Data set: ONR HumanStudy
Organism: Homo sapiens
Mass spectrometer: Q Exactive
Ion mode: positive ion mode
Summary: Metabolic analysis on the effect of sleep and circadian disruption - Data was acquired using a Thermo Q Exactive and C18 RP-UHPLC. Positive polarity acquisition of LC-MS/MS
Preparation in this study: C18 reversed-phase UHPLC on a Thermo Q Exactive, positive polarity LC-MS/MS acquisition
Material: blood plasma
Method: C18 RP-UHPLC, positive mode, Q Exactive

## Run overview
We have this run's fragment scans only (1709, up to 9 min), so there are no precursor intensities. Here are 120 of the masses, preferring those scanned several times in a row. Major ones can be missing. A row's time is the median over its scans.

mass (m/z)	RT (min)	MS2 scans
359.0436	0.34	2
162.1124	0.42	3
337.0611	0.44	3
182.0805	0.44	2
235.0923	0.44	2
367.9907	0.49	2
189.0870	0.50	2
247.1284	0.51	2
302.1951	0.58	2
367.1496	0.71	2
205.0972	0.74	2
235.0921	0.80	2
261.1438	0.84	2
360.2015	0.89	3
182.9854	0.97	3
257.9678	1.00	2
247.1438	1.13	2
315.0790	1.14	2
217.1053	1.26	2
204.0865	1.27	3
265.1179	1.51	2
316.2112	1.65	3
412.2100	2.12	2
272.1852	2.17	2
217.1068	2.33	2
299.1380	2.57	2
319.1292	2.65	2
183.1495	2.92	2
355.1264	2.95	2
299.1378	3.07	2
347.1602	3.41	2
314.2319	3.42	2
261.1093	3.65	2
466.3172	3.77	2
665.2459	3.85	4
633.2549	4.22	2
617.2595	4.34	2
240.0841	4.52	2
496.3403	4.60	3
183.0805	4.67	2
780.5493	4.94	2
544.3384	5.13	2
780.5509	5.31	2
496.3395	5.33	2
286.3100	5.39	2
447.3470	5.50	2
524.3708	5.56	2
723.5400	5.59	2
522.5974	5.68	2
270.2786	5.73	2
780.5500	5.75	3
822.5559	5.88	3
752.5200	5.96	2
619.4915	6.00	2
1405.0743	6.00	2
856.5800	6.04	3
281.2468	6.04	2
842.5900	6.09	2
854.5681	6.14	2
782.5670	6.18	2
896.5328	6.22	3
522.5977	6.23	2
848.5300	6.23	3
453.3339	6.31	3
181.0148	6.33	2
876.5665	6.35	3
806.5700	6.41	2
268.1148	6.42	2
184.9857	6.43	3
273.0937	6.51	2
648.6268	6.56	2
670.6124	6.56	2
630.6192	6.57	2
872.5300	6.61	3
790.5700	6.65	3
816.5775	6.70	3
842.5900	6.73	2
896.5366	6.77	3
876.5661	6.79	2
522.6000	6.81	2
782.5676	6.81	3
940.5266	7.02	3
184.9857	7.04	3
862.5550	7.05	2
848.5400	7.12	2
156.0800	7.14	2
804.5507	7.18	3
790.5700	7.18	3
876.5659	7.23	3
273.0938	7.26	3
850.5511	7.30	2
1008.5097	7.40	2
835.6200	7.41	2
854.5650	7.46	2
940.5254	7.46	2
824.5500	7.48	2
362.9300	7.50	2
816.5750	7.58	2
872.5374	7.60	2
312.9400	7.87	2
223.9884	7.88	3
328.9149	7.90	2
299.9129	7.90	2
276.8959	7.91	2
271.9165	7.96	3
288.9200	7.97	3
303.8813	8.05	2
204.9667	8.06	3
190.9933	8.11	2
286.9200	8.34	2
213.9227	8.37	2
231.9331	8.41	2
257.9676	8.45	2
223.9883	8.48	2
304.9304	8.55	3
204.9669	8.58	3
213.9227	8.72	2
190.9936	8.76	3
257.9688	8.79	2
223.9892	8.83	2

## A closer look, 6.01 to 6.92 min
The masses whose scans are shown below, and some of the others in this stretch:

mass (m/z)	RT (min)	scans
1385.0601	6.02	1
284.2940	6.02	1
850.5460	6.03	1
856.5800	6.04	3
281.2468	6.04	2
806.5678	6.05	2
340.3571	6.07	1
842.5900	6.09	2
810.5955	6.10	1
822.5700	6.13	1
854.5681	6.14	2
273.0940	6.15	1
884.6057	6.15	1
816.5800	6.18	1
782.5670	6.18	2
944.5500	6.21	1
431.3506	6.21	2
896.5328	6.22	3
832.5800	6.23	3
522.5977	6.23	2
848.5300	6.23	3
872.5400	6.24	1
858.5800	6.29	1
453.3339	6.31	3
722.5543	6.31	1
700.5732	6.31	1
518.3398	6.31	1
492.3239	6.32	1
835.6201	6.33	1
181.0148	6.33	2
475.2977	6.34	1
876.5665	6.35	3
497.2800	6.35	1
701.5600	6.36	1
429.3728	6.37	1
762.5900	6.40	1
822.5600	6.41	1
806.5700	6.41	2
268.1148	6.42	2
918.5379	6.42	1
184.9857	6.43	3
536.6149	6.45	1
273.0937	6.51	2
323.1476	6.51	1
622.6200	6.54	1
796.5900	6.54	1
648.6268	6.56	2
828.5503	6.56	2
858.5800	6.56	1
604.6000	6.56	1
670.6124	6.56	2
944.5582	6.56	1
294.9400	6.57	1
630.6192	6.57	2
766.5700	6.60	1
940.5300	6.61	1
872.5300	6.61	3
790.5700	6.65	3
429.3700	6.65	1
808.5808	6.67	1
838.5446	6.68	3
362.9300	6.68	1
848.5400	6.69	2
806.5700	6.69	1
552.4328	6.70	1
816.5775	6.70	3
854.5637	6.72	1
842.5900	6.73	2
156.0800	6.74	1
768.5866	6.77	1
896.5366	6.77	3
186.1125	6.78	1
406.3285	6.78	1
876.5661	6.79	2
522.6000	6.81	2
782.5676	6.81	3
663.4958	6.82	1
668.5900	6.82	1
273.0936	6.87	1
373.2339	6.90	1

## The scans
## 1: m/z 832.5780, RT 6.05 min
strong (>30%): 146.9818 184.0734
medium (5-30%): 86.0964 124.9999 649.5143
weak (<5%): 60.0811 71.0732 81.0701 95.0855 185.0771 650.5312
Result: Ion C48H83NO8P+, likely [M+H]+ of C48H82NO8P; structure open. Likely class: Glycerophospholipids.
Peaks:
  184.0734 C5H15NO4P+
  124.9999 C2H6O4P+
  86.0964 C5H12N+

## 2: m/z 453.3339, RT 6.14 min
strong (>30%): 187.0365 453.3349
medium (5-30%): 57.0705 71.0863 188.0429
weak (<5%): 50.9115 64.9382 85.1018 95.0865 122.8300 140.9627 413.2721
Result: Low-mass fragments fit 71.0863 C5H11+, 57.0705 C4H9+.

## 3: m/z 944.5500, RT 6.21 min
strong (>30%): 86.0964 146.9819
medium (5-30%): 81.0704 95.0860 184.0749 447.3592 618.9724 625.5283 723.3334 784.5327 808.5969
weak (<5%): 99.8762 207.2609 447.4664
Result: Low-mass fragments fit 95.0860 C7H11+, 86.0964 C5H12N+, 81.0704 C6H9+.

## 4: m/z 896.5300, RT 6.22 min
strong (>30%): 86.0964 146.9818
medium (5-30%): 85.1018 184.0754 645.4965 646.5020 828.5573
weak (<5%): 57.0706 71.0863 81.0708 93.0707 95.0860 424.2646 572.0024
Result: Low-mass fragments fit 86.0964 C5H12N+, 85.1018 C6H13+.

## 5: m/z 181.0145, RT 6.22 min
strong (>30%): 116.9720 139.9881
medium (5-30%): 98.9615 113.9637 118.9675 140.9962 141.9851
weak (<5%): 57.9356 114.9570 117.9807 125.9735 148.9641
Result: Likely inorganic or metal-containing ion.

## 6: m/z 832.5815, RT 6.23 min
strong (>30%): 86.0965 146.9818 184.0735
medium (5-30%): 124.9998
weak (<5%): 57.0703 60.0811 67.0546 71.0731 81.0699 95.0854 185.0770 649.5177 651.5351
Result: Tentative composition C46H84NNaO8P+. Likely class: Glycerophospholipids.
Peaks:
  146.9818 C2H5NaO4P+
  86.0965 C5H12N+

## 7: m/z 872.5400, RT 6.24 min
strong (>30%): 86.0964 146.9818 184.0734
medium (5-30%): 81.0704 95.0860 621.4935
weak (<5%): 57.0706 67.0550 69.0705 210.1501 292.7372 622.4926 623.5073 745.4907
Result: Low-mass fragments fit 95.0860 C7H11+, 86.0964 C5H12N+, 81.0704 C6H9+.

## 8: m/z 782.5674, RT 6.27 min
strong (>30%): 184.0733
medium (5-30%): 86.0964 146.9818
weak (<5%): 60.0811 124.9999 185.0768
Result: The ion is C42H82NNaO8P+. Likely class: Glycerophospholipids.
Peaks:
  146.9818 C2H5NaO4P+
  86.0964 C5H12N+

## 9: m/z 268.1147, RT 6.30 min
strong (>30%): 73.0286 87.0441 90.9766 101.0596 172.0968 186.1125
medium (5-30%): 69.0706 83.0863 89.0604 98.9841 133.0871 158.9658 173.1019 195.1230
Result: Low-mass fragments fit 89.0604 C4H9O2+, 87.0441 C4H7O2+, 83.0863 C6H11+, 73.0286 C3H5O2+, 69.0706 C5H9+.

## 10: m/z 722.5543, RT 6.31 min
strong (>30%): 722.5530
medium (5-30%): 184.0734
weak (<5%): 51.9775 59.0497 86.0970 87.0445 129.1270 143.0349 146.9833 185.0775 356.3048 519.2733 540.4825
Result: Low-mass fragments fit 87.0445 C4H7O2+, 86.0970 C5H12N+, 59.0497 C3H7O+.

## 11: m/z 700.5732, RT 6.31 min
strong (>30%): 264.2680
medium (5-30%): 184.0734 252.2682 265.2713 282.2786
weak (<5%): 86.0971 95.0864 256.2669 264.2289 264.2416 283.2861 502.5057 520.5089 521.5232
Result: The fragments point to hexosylceramide: HexCer 18:1;O2/16:0, C40H77NO8, [M+H]+.
Peaks:
  520.5089 C34H66NO2+
  282.2786 C18H36NO+
  264.2680 C18H34N+
  252.2682 C17H34N+

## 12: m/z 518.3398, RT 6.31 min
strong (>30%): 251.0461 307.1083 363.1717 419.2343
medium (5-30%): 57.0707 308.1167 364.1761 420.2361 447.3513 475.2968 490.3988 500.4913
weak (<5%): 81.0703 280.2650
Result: Tentative composition C30H49NO4P+.
Peaks:
  475.2968 C28H44O4P+ loss of C2H5N
  419.2343 C24H36O4P+ loss of C6H13N
  363.1717 C20H28O4P+
  308.1167 C16H21O4P+•
  307.1083 C16H20O4P+
  251.0461 C12H12O4P+
  81.0703 C6H9+
  57.0707 C4H9+

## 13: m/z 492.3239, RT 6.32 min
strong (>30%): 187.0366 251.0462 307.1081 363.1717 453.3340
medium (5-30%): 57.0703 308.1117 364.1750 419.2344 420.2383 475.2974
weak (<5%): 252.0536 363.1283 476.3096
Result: Tentative composition C28H47NO4P+. Some main peaks are unassigned, so the spectrum may be mixed.

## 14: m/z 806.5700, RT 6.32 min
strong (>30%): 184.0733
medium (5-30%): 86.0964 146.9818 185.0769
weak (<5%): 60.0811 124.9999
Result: [M+H]+ of PC 38:6, C46H80NO8P.
Peaks:
  184.0733 C5H15NO4P+
  124.9999 C2H6O4P+
  86.0964 C5H12N+

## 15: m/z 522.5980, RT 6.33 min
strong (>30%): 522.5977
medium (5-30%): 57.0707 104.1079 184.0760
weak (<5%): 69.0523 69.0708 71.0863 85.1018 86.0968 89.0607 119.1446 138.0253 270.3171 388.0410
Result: Low-mass fragments fit 104.1079 C5H14NO+, 89.0607 C4H9O2+, 86.0968 C5H12N+, 85.1018 C6H13+, 71.0863 C5H11+, 69.0708 C5H9+, 57.0707 C4H9+. Often a marker: 104.1079 (choline); isomers are possible.

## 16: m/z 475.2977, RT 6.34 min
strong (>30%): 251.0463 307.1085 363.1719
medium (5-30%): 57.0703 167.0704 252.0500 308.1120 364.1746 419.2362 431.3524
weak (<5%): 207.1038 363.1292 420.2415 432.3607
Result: Ion C28H44O4P+, likely [M+H]+ of C28H43O4P; structure open. Likely class: Organic phosphoric acids and derivatives.
Peaks:
  419.2362 C24H36O4P+ loss of C4H8
  363.1719 C20H28O4P+
  307.1085 C16H20O4P+
  251.0463 C12H12O4P+
  57.0703 C4H9+

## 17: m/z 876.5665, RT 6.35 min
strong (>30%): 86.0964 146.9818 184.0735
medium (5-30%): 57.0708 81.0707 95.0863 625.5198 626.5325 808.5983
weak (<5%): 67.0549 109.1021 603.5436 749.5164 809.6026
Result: Low-mass fragments fit 95.0863 C7H11+, 86.0964 C5H12N+, 81.0707 C6H9+, 57.0708 C4H9+.

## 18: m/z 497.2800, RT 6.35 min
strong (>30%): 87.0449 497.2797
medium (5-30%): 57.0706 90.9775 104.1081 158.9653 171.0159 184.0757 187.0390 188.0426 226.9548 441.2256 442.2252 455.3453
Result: Appears at about the same time as scan 16, and together they fit one molecule, C28H43O4P, as [M+H]+ there and [M+Na]+ here. From this scan alone: Low-mass fragments fit 87.0449 C4H7O2+, 57.0706 C4H9+.

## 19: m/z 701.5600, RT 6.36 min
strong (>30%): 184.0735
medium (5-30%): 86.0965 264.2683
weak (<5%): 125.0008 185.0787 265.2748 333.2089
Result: Fragments are those of a sphingomyelin. Mass fits SM 34:2;O2, C39H77N2O6P, as [M+H]+.
Peaks:
  264.2683 C18H34N+
  184.0735 C5H15NO4P+
  86.0965 C5H12N+

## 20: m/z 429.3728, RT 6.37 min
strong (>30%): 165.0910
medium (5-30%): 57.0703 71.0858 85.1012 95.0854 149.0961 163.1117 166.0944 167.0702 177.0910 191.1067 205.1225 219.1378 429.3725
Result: The ion is C29H49O2+. Likely class: Prenol lipids.
Peaks:
  429.3725 precursor
  219.1378 C14H19O2+
  205.1225 C13H17O2+
  191.1067 C12H15O2+
  177.0910 C11H13O2+
  165.0910 C10H13O2+
  163.1117 C11H15O+
  149.0961 C10H13O+
  95.0854 C7H11+
  85.1012 C6H13+
  71.0858 C5H11+
  57.0703 C4H9+
Structure candidates, most likely first:
  Cc1c(C)c2c(c(C)c1O)C=CC(C)(CCCC(C)CCCC(C)CCCC(C)C)O2 as [M+H]+ (12%)
  Tocopherylquinone, CC1=C(C)C(=O)C(CCC(C)(O)CCCC(C)CCCC(C)CCCC(C)C)=C(C)C1=O as [M+H-H2O]+ (9%)
  Cc1c(C)c2c(c(C)c1O)CCC(C)(CCCC(C)CCCC(C)CCCC(C)(C)O)O2 as [M+H-H2O]+ (4%)
  13-hydroxy-alpha-tocopherol, Cc1c(C)c2c(c(C)c1O)CCC(C)(CCCC(C)CCCC(C)CCCC(C)CO)O2 as [M+H-H2O]+ (3%)
  something else (72%)

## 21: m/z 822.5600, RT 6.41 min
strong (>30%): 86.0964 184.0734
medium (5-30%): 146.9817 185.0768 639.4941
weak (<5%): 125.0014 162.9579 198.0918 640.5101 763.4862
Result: Tentative composition C44H82NNaO9P+. Another ion of the same compound would help confirm this.
Peaks:
  146.9817 C2H5NaO4P+
  86.0964 C5H12N+

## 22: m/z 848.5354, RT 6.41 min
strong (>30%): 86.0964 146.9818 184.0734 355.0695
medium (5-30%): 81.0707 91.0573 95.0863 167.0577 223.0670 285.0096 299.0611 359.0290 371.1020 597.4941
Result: Tentative composition C45H80NNaO10P+. Another ion of the same compound would help confirm this.
Peaks:
  146.9818 C2H5NaO4P+
  95.0863 C7H11+
  86.0964 C5H12N+
  81.0707 C6H9+

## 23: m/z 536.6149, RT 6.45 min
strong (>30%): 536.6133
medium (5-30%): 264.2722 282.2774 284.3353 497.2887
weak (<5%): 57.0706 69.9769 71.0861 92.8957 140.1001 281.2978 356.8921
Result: Low-mass fragments fit 71.0861 C5H11+, 57.0706 C4H9+.

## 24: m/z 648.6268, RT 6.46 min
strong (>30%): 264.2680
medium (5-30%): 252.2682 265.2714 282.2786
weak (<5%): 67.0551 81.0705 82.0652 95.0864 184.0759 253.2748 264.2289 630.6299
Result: Fragments are those of a ceramide. Mass fits Cer 18:1;O2/24:1, C42H81NO3, as [M+H]+.
Peaks:
  282.2786 C18H36NO+
  264.2680 C18H34N+
  252.2682 C17H34N+
  82.0652 C5H8N+

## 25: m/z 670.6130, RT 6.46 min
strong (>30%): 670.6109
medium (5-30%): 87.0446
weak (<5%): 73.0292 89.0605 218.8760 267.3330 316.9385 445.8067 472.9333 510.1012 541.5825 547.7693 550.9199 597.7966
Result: Comes out with scan 24, and together they fit one molecule, C42H81NO3, as [M+H]+ there and [M+Na]+ here. So this ion is probably C42H81NNaO3+.

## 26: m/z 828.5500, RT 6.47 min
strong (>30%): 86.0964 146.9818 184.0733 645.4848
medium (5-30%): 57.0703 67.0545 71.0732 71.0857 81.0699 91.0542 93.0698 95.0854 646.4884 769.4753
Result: Ion C46H80NNaO8P+, likely [M+Na]+ of C46H80NO8P; structure open. Likely class: Glycerophospholipids.
Peaks:
  769.4753 C43H71NaO8P+ loss of C3H9N
  146.9818 C2H5NaO4P+
  95.0854 C7H11+
  93.0698 C7H9+
  91.0542 C7H7+
  86.0964 C5H12N+
  81.0699 C6H9+
  71.0857 C5H11+
  67.0545 C5H7+
  57.0703 C4H9+

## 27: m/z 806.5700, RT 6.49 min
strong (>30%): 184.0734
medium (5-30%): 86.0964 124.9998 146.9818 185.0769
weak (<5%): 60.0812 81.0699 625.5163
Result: [M+H]+ of PC 38:6, C46H80NO8P.
Peaks:
  184.0734 C5H15NO4P+
  124.9998 C2H6O4P+
  86.0964 C5H12N+

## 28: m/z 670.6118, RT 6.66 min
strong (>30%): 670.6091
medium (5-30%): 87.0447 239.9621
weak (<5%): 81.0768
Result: This mass peaks at the same time as that of scan 24, and together they fit one molecule, C42H81NO3, as [M+H]+ there and [M+Na]+ here. [M+Na]+ of Cer 42:2;O2, C42H81NO3. Another ion of the same compound would help confirm this.
Peaks:
  670.6091 precursor
  87.0447 C4H7O2+

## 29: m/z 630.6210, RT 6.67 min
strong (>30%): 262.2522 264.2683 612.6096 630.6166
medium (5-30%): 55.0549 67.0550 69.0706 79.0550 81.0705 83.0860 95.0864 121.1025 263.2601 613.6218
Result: This mass peaks at the same time as that of scan 24, and the two masses fit one molecule, C42H81NO3, as [M+H]+ there and [M+H-H2O]+ here. Level 3: Cer 42:2;O2 | C42H81NO3 | [M+H-H2O]+.
Peaks:
  630.6166 precursor
  612.6096 C42H78NO+ loss of H2O
  264.2683 C18H34N+
  262.2522 C18H32N+
  95.0864 C7H11+
  83.0860 C6H11+
  81.0705 C6H9+
  79.0550 C6H7+
  69.0706 C5H9+
  67.0550 C5H7+
  55.0549 C4H7+

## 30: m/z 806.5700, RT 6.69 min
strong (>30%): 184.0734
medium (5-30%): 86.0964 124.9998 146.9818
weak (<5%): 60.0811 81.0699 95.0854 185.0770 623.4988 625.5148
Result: [M+H]+ of PC 38:6, C46H80NO8P.
Peaks:
  184.0734 C5H15NO4P+
  124.9998 C2H6O4P+
  86.0964 C5H12N+

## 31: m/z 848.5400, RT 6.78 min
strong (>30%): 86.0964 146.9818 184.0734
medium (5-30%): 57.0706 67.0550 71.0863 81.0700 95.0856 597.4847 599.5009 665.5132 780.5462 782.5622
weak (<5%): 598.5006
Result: Tentative composition C45H80NNaO10P+. Another ion of the same compound would help confirm this.
Peaks:
  146.9818 C2H5NaO4P+
  95.0856 C7H11+
  86.0964 C5H12N+
  81.0700 C6H9+
  71.0863 C5H11+
  67.0550 C5H7+
  57.0706 C4H9+

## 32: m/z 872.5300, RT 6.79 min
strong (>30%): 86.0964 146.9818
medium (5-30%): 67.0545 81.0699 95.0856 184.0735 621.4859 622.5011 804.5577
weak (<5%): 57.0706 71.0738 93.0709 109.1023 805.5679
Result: Low-mass fragments fit 95.0856 C7H11+, 86.0964 C5H12N+, 81.0699 C6H9+, 67.0545 C5H7+.

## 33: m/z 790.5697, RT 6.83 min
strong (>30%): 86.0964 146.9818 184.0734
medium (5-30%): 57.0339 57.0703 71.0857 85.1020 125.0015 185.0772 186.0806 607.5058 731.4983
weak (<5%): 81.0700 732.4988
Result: Tentative composition C44H82NNaO7P+. Likely class: Glycerophospholipids.
Peaks:
  731.4983 C41H73NaO7P+ loss of C3H9N
  146.9818 C2H5NaO4P+
  86.0964 C5H12N+
  85.1020 C6H13+
  71.0857 C5H11+
  57.0703 C4H9+
  57.0339 C3H5O+

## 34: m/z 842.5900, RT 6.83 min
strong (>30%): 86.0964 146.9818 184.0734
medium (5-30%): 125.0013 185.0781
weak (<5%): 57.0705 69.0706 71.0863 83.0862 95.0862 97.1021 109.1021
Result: Tentatively the lipid PC 38:4;O2 (C46H84NO10P, [M+H]+).
Peaks:
  184.0734 C5H15NO4P+
  86.0964 C5H12N+

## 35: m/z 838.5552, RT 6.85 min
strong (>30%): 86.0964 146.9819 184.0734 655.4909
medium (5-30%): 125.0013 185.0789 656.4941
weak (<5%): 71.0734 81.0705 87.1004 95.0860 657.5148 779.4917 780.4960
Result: The ion is C46H81NO10P+. Likely class: Glycerophospholipids.
Peaks:
  184.0734 C5H15NO4P+
  86.0964 C5H12N+

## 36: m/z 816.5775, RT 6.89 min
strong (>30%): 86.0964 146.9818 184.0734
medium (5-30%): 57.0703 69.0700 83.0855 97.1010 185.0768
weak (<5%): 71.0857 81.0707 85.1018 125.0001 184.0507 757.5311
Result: Low-mass fragments fit 97.1010 C7H13+, 86.0964 C5H12N+, 83.0855 C6H11+, 69.0700 C5H9+, 57.0703 C4H9+.

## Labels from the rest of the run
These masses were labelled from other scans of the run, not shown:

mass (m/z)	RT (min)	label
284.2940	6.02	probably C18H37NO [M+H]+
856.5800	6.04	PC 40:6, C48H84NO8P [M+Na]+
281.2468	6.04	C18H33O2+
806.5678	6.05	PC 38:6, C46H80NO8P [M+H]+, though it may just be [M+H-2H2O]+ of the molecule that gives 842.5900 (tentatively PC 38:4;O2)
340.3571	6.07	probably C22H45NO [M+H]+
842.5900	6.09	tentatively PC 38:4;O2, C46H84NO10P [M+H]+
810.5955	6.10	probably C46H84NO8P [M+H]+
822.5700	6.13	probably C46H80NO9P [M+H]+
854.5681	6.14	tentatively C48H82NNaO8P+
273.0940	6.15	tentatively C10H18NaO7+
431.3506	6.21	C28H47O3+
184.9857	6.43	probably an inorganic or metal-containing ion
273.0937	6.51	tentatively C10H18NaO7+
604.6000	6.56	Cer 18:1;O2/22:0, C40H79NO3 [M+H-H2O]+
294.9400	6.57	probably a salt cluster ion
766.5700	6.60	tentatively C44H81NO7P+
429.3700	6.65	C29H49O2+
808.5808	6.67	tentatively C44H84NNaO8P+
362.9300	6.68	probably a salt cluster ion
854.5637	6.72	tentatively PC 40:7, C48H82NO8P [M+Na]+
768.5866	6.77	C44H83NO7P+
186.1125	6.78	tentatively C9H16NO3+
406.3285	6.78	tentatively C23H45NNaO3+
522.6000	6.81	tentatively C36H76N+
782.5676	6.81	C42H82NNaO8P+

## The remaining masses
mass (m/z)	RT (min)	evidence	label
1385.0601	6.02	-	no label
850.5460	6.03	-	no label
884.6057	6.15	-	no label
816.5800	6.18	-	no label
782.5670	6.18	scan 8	C42H82NNaO8P+
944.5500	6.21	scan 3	no label
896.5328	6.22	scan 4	no label
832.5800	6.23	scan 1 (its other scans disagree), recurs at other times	probably C48H82NO8P [M+H]+ (perhaps background, or a peak's tail)
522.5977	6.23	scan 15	no label
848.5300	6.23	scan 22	tentatively C45H80NNaO10P+
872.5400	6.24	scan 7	no label
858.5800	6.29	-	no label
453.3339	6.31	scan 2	no label
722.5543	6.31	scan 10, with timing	probably [M+Na]+ of the molecule that gives 700.5732 (HexCer 18:1;O2/16:0)
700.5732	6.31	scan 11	HexCer 18:1;O2/16:0, C40H77NO8 [M+H]+
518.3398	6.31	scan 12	tentatively C30H49NO4P+
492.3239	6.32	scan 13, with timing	probably [M+NH4]+ of the molecule that gives 475.2977 (C28H43O4P)
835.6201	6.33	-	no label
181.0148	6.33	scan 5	probably an inorganic or metal-containing ion
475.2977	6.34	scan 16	probably C28H43O4P [M+H]+
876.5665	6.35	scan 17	no label
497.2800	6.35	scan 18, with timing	probably [M+Na]+ of the molecule that gives 475.2977 (C28H43O4P)
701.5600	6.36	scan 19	SM 34:2;O2, C39H77N2O6P [M+H]+
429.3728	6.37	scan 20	C29H49O2+
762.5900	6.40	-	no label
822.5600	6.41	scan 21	tentatively C44H82NNaO9P+
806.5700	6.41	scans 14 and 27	PC 38:6, C46H80NO8P [M+H]+
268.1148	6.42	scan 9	no label
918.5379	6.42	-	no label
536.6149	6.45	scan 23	no label
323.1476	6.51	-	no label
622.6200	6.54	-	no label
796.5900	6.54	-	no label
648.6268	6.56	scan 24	Cer 18:1;O2/24:1, C42H81NO3 [M+H]+
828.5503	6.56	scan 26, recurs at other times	probably C46H80NO8P [M+Na]+ (perhaps background, or a peak's tail)
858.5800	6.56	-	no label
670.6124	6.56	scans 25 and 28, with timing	probably [M+Na]+ of the molecule that gives 648.6268 (Cer 18:1;O2/24:1)
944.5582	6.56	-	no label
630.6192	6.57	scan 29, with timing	probably [M+H-H2O]+ of the molecule that gives 648.6268 (Cer 18:1;O2/24:1)
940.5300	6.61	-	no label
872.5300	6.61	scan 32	no label
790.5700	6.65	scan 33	tentatively C44H82NNaO7P+
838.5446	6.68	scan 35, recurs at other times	C46H81NO10P+ (perhaps background, or a peak's tail)
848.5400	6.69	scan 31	tentatively C45H80NNaO10P+
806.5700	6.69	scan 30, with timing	PC 38:6, C46H80NO8P [M+H]+, though it may just be [M+H-2H2O]+ of the molecule that gives 842.5900 (tentatively PC 38:4;O2)
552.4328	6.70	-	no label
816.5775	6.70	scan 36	no label
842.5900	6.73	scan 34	tentatively PC 38:4;O2, C46H84NO10P [M+H]+
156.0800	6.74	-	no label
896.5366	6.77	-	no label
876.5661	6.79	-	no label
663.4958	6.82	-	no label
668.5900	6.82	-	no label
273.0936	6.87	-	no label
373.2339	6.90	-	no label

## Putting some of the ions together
- At 6.31 min, 2 masses probably come from one molecule, HexCer 18:1;O2/16:0 (C40H77NO8): 700.5732 [M+H]+ and 722.5543 [M+Na]+.
- At 6.34 min, 3 masses probably come from one molecule, C28H43O4P: 475.2977 [M+H]+, 497.2800 [M+Na]+ and 492.3239 [M+NH4]+.
- At 6.56 min, 3 masses probably come from one molecule, Cer 18:1;O2/24:1 (C42H81NO3): 648.6268 [M+H]+, 670.6124 [M+Na]+ and 630.6192 [M+H-H2O]+.